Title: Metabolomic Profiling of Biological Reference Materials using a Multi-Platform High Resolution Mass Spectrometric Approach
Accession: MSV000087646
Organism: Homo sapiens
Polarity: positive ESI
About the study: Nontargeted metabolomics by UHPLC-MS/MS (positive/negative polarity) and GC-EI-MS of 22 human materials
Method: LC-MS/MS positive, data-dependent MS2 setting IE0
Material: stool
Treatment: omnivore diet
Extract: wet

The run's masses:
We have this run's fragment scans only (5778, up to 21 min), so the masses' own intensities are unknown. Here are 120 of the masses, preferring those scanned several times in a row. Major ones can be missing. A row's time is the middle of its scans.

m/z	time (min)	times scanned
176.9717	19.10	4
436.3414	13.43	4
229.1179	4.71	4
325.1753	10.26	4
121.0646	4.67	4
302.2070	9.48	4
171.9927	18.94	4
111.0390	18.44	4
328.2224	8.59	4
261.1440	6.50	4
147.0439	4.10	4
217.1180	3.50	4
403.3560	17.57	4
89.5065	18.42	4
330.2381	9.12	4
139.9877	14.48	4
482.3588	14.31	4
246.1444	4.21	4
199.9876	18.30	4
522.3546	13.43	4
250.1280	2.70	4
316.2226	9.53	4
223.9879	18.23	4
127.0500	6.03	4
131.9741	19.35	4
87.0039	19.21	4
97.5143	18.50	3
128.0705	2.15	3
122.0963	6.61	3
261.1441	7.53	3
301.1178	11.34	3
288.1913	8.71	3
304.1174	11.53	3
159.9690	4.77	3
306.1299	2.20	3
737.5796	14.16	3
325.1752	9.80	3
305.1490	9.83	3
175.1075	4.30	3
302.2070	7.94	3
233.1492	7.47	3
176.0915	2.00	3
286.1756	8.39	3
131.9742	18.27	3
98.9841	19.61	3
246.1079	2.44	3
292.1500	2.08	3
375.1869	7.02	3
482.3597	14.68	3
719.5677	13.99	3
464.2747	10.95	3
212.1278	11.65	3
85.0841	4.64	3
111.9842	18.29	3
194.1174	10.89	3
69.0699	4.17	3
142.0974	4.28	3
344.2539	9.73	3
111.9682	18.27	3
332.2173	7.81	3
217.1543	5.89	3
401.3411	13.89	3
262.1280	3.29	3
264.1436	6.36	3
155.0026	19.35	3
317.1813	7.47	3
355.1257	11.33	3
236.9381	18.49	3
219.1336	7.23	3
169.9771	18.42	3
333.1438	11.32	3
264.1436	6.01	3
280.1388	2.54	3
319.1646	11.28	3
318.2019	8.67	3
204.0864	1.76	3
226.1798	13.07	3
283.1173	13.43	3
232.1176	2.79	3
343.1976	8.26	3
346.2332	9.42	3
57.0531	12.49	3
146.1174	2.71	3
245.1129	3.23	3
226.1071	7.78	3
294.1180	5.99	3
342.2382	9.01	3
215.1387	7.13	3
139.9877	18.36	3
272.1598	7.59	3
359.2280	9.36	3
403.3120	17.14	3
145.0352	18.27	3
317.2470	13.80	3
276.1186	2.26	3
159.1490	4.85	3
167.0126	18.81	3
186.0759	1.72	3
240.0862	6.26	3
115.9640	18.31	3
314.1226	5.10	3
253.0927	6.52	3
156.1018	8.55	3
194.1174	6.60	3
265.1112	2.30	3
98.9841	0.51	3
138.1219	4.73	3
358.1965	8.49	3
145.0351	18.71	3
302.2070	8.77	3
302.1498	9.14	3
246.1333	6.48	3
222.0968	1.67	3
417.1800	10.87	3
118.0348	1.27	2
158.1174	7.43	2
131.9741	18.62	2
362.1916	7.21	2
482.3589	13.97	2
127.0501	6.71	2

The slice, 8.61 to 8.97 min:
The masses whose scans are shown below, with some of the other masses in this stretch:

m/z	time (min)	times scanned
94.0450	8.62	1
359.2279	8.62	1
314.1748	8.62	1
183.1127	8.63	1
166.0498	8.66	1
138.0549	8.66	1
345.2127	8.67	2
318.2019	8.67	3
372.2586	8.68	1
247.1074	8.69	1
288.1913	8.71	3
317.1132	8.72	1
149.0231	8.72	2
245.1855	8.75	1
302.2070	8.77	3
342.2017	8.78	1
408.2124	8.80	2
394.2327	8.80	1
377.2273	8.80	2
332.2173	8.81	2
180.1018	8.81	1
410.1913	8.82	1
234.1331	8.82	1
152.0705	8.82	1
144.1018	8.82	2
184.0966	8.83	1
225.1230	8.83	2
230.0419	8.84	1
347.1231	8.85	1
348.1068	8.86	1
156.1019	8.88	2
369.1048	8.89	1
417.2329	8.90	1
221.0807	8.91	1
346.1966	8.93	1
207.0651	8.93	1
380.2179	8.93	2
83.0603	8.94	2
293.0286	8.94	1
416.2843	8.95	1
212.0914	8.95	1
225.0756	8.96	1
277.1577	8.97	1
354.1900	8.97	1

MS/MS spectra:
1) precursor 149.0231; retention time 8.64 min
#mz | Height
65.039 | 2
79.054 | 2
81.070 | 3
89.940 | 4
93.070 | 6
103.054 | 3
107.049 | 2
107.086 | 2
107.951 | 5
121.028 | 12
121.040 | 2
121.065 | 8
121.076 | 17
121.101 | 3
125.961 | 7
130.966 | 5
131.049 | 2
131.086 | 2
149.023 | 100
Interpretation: Mass differences fit CO to 121.028. Peaks explained: 121.028 C7H5O2+, 65.039 C5H5+. Composition C8H5O3+; not identified further.

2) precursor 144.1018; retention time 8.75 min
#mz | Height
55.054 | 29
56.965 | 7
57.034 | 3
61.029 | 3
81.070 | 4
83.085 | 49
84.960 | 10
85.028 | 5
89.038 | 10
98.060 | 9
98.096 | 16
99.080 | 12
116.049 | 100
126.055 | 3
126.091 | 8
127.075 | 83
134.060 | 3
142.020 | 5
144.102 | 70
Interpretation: Mass differences fit NH3 to 127.075, CH3NO to 99.080, CH2O2 to 98.096. Fragment formulas: 127.075 C7H11O2+, 83.085 C6H11+, 55.054 C4H7+. Composition C7H14NO2+; not identified further. Estimated probability 0.95.

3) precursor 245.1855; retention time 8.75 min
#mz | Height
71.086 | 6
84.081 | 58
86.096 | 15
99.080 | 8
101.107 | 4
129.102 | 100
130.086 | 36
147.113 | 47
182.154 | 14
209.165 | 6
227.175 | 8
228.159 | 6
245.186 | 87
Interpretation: Peaks explained: 129.102 C6H13N2O+, 84.081 C5H10N+. Tentatively 6-amino-2-(hexanoylamino)hexanoic acid, CCCCCC(=O)NC(CCCCN)C(=O)O (C12H24N2O3, [M+H]+). Estimated probability 0.63. Likely class: Carboxylic acids and derivatives.
Chance of each structure for C12H24N2O3 [M+H]+: 6-amino-2-(hexanoylamino)hexanoic acid, CCCCCC(=O)NC(CCCCN)C(=O)O (63%); 2-amino-6-(hexanoylamino)hexanoic acid, CCCCCC(=O)NCCCCC(N)C(=O)O (5%); something else (32%)

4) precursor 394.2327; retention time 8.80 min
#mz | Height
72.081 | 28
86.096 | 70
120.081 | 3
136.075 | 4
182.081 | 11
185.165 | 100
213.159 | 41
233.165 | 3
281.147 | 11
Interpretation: Fragment formulas: 185.165 C10H21N2O+, 86.096 C5H12N+. Tentatively Leu-Val-Tyr, CC(C)CC(N)C(=O)NC(C(=O)NC(Cc1ccc(O)cc1)C(=O)O)C(C)C or a related isomer (C20H31N3O5, [M+H]+). Estimated probability 0.52. Likely class: Polypeptides.
Chance of each structure for C20H31N3O5 [M+H]+: Leu-Val-Tyr, CC(C)CC(N)C(=O)NC(C(=O)NC(Cc1ccc(O)cc1)C(=O)O)C(C)C (41%); Ile-Val-Tyr, CCC(C)C(N)C(=O)NC(C(=O)NC(Cc1ccc(O)cc1)C(=O)O)C(C)C (12%); something else (47%)

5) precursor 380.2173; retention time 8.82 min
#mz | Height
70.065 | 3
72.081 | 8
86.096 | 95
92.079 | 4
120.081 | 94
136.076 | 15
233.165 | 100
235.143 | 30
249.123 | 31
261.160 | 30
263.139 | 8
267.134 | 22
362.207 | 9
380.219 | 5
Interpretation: Fragment formulas: 233.165 C14H21N2O+, 120.081 C8H10N+, 86.096 C5H12N+. C19H30N3O5+; most likely C19H29N3O5 as [M+H]+. No structure assigned. Estimated probability 0.99. Likely class: Polypeptides.
Chance of each structure for C19H29N3O5 [M+H]+: Ile-Phe-Thr, CCC(C)C(N)C(=O)NC(Cc1ccccc1)C(=O)NC(C(=O)O)C(C)O (22%); Leu-Phe-Thr, CC(C)CC(N)C(=O)NC(Cc1ccccc1)C(=O)NC(C(=O)O)C(C)O (19%); something else (59%)

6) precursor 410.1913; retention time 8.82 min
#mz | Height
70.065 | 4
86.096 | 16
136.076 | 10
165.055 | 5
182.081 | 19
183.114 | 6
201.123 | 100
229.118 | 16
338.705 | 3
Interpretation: Fragments: 229.118 C10H17N2O4+, 201.123 C9H17N2O3+, 182.081 C9H12NO3+, 165.055 C9H9O3+, 136.076 C8H10NO+, 86.096 C5H12N+. Tentatively Asp-Ile-Tyr, CCC(C)C(NC(=O)C(N)CC(=O)O)C(=O)NC(Cc1ccc(O)cc1)C(=O)O or a related isomer (C19H27N3O7, [M+H]+). Estimated probability 0.52. Likely class: Polypeptides.
Chance of each structure for C19H27N3O7 [M+H]+: Asp-Ile-Tyr, CCC(C)C(NC(=O)C(N)CC(=O)O)C(=O)NC(Cc1ccc(O)cc1)C(=O)O (32%); Asp-Leu-Tyr, CC(C)CC(NC(=O)C(N)CC(=O)O)C(=O)NC(Cc1ccc(O)cc1)C(=O)O (8%); something else (60%)

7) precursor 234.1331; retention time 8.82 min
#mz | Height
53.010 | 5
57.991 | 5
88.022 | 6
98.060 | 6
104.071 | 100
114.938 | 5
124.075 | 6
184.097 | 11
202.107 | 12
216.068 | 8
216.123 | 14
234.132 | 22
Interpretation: Mass differences fit H2O to 216.123, CH4O to 202.107. Fragments: 216.123 C10H18NO4+, 202.107 C9H16NO4+, 104.071 C4H10NO2+. Tentatively Methyl pantothenate, COC(=O)CCNC(=O)C(O)C(C)(C)CO (C10H19NO5, [M+H]+). Estimated probability 0.65. Likely class: Carboxylic acids and derivatives.
Chance of each structure for C10H19NO5 [M+H]+: Methyl pantothenate, COC(=O)CCNC(=O)C(O)C(C)(C)CO (65%); something else (35%)

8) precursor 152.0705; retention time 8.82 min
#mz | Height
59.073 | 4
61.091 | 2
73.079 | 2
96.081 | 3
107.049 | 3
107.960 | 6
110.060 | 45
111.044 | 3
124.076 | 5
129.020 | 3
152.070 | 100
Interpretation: Mass differences fit CO to 124.076, C2H2O to 110.060. Fragment formulas: 124.076 C7H10NO+, 111.044 C6H7O2+, 110.060 C6H8NO+, 107.049 C7H7O+, 96.081 C6H10N+. [M+H]+ of C8H9NO2, probably Acetaminophen, CC(=O)Nc1ccc(O)cc1. Estimated probability 0.70.
Chance of each structure for C8H9NO2 [M+H]+: Acetaminophen, CC(=O)Nc1ccc(O)cc1 (70%); something else (30%)

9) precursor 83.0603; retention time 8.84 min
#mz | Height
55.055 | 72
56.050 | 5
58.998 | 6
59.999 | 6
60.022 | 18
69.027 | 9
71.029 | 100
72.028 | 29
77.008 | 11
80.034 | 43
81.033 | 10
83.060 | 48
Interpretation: C4H7N2+; most likely C4H6N2 as [M+H]+. No structure assigned. Some main peaks are unassigned, so the spectrum may be mixed.

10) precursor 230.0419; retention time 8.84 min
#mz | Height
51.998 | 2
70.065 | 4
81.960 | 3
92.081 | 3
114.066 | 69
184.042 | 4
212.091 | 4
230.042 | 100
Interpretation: Composition C10H9NNaO4+; not identified further. This ion alone may not settle the call.

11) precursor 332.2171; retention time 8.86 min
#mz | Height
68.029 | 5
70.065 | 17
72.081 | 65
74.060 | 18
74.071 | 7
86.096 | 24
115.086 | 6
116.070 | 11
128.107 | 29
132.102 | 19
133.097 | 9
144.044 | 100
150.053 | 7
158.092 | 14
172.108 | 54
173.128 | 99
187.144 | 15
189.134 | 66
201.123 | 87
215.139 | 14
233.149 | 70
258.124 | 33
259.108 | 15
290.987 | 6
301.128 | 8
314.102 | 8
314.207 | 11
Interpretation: Mass differences fit H2O to 314.207. Assigned product ions: 173.128 C8H17N2O2+, 144.044 C9H6NO+. Tentative composition C15H30N3O5+. Estimated probability 0.88.
Chance of each structure for C15H29N3O5 [M+H]+: Ser-Ile-Ile, CCC(C)C(NC(=O)C(NC(=O)C(N)CO)C(C)CC)C(=O)O (15%); Thr-Val-Leu, CC(C)CC(NC(=O)C(NC(=O)C(N)C(C)O)C(C)C)C(=O)O (13%); Thr-Val-Ile, CCC(C)C(NC(=O)C(NC(=O)C(N)C(C)O)C(C)C)C(=O)O (5%); Val-Thr-Ile, CCC(C)C(NC(=O)C(NC(=O)C(N)C(C)C)C(C)O)C(=O)O (3%); something else (64%)

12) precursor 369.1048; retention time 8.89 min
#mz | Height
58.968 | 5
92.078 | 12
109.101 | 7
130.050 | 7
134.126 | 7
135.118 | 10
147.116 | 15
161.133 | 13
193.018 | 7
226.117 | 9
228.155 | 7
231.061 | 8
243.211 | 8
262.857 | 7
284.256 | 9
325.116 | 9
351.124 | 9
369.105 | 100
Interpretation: Mass differences fit CO2 to 325.116. Composition C17H18N2NaO6+; not identified further. This ion alone may not settle the call.

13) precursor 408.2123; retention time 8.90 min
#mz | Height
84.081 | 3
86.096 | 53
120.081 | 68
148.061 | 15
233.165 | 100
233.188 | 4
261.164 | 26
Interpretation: Assigned product ions: 233.165 C14H21N2O+, 148.061 C5H10NO4+, 120.081 C8H10N+, 86.096 C5H12N+. C20H30N3O6+; most likely C20H29N3O6 as [M+H]+. No structure assigned. Estimated probability 0.99. Likely class: Polypeptides.
Chance of each structure for C20H29N3O6 [M+H]+: Leu-Phe-Glu, CC(C)CC(N)C(=O)NC(Cc1ccccc1)C(=O)NC(CCC(=O)O)C(=O)O (28%); Ile-Phe-Glu, CCC(C)C(N)C(=O)NC(Cc1ccccc1)C(=O)NC(CCC(=O)O)C(=O)O (17%); something else (55%)

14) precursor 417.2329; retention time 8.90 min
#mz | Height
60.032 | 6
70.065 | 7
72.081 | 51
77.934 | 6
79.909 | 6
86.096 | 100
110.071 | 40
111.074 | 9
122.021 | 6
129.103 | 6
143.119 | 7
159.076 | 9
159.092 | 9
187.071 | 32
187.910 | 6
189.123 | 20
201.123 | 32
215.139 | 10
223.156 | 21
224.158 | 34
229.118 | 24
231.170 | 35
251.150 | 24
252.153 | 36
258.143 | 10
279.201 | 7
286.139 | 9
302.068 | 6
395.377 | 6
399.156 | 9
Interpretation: C18H33N4O7+; most likely C18H32N4O7 as [M+H]+. No structure assigned. This scan alone may not settle the call. Estimated probability 0.82.

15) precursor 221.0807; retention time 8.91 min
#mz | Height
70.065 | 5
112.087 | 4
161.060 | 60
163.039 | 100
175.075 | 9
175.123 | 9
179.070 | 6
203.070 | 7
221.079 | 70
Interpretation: Mass differences fit C2H4O2 to 161.060. Assigned ions: 203.070 C12H11O3+, 179.070 C10H11O3+, 175.075 C11H11O2+, 163.039 C9H7O3+, 161.060 C10H9O2+. Tentatively hispolon, CC(=O)C=C(O)C=Cc1ccc(O)c(O)c1 or a related isomer (C12H12O4, [M+H]+). Estimated probability 0.54.
Chance of each structure for C12H12O4 [M+H]+: hispolon, CC(=O)C=C(O)C=Cc1ccc(O)c(O)c1 (47%); something else (53%)

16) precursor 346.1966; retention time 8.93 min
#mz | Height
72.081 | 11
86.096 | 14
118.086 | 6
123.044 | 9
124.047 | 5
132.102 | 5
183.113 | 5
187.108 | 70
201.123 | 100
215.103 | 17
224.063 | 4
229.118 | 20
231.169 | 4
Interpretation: Fragment formulas: 229.118 C10H17N2O4+, 215.103 C9H15N2O4+, 201.123 C9H17N2O3+, 187.108 C8H15N2O3+, 86.096 C5H12N+, 72.081 C4H10N+. Tentatively Asp-Leu-Val, CC(C)CC(NC(=O)C(N)CC(=O)O)C(=O)NC(C(=O)O)C(C)C or a related isomer (C15H27N3O6, [M+H]+). Estimated probability 0.52.
Chance of each structure for C15H27N3O6 [M+H]+: Asp-Leu-Val, CC(C)CC(NC(=O)C(N)CC(=O)O)C(=O)NC(C(=O)O)C(C)C (8%); Asp-Ile-Val, CCC(C)C(NC(=O)C(N)CC(=O)O)C(=O)NC(C(=O)O)C(C)C (7%); something else (85%)

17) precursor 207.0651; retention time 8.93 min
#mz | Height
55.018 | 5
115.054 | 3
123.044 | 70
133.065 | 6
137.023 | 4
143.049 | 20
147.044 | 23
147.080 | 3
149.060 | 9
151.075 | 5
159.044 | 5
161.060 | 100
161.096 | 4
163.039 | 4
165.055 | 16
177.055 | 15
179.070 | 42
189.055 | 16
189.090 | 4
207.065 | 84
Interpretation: Assigned ions: 179.070 C10H11O3+, 161.060 C10H9O2+, 147.044 C9H7O2+, 123.044 C7H7O2+. Composition C11H11O4+; not identified further. Estimated probability 1.00.

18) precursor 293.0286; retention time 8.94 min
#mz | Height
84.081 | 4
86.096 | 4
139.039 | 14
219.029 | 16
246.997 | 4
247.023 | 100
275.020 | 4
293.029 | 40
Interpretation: Mass differences fit CH2O2 to 247.023, C2H2O3 to 219.029. Small ions: 139.039 C7H7O3+.

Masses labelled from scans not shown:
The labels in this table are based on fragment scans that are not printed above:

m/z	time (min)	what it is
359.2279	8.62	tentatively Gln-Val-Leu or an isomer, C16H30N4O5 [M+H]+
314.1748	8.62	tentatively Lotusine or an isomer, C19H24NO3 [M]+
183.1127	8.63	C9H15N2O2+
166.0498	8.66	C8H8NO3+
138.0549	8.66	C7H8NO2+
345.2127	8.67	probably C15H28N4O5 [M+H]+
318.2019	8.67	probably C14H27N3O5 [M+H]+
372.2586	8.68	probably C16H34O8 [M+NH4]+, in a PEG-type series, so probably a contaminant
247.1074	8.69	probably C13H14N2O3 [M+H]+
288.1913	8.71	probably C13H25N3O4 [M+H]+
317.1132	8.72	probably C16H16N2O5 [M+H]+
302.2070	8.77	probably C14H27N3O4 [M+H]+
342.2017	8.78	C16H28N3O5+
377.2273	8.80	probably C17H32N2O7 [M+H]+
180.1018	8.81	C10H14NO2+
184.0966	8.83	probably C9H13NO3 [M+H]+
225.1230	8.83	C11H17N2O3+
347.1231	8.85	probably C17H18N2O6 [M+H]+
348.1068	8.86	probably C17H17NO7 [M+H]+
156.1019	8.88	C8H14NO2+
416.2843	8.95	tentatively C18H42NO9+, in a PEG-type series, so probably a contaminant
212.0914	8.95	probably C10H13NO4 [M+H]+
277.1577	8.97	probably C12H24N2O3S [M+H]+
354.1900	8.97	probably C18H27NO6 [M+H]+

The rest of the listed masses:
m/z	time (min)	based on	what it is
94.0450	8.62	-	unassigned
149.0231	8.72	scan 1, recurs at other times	probably C8H5O3+ (perhaps background, or a peak's tail)
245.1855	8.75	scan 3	tentatively 6-amino-2-(hexanoylamino)hexanoic acid, C12H24N2O3 [M+H]+
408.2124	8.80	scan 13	probably C20H29N3O6 [M+H]+
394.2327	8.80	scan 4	tentatively Leu-Val-Tyr or an isomer, C20H31N3O5 [M+H]+
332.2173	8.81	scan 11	tentatively C15H30N3O5+
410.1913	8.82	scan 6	tentatively Asp-Ile-Tyr or an isomer, C19H27N3O7 [M+H]+
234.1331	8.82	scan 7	tentatively Methyl pantothenate, C10H19NO5 [M+H]+
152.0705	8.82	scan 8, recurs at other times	likely Acetaminophen, C8H9NO2 [M+H]+ (perhaps background, or a peak's tail)
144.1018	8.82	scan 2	C7H14NO2+
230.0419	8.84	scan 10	probably C10H9NNaO4+
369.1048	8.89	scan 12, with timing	probably [M+Na]+ of the molecule that gives 347.1231 (C17H18N2O6)
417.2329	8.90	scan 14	probably C18H32N4O7 [M+H]+
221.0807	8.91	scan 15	tentatively hispolon or an isomer, C12H12O4 [M+H]+
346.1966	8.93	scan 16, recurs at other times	tentatively Asp-Leu-Val or an isomer, C15H27N3O6 [M+H]+ (perhaps background, or a peak's tail)
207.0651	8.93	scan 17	C11H11O4+
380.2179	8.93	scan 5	probably C19H29N3O5 [M+H]+
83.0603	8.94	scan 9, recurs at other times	probably C4H6N2 [M+H]+ (the spectrum may be mixed) (perhaps background, or a peak's tail)
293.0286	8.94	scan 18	unassigned
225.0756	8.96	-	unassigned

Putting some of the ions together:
- At 8.85 min, 2 masses probably come from one molecule, C17H18N2O6: 347.1231 [M+H]+ and 369.1048 [M+Na]+.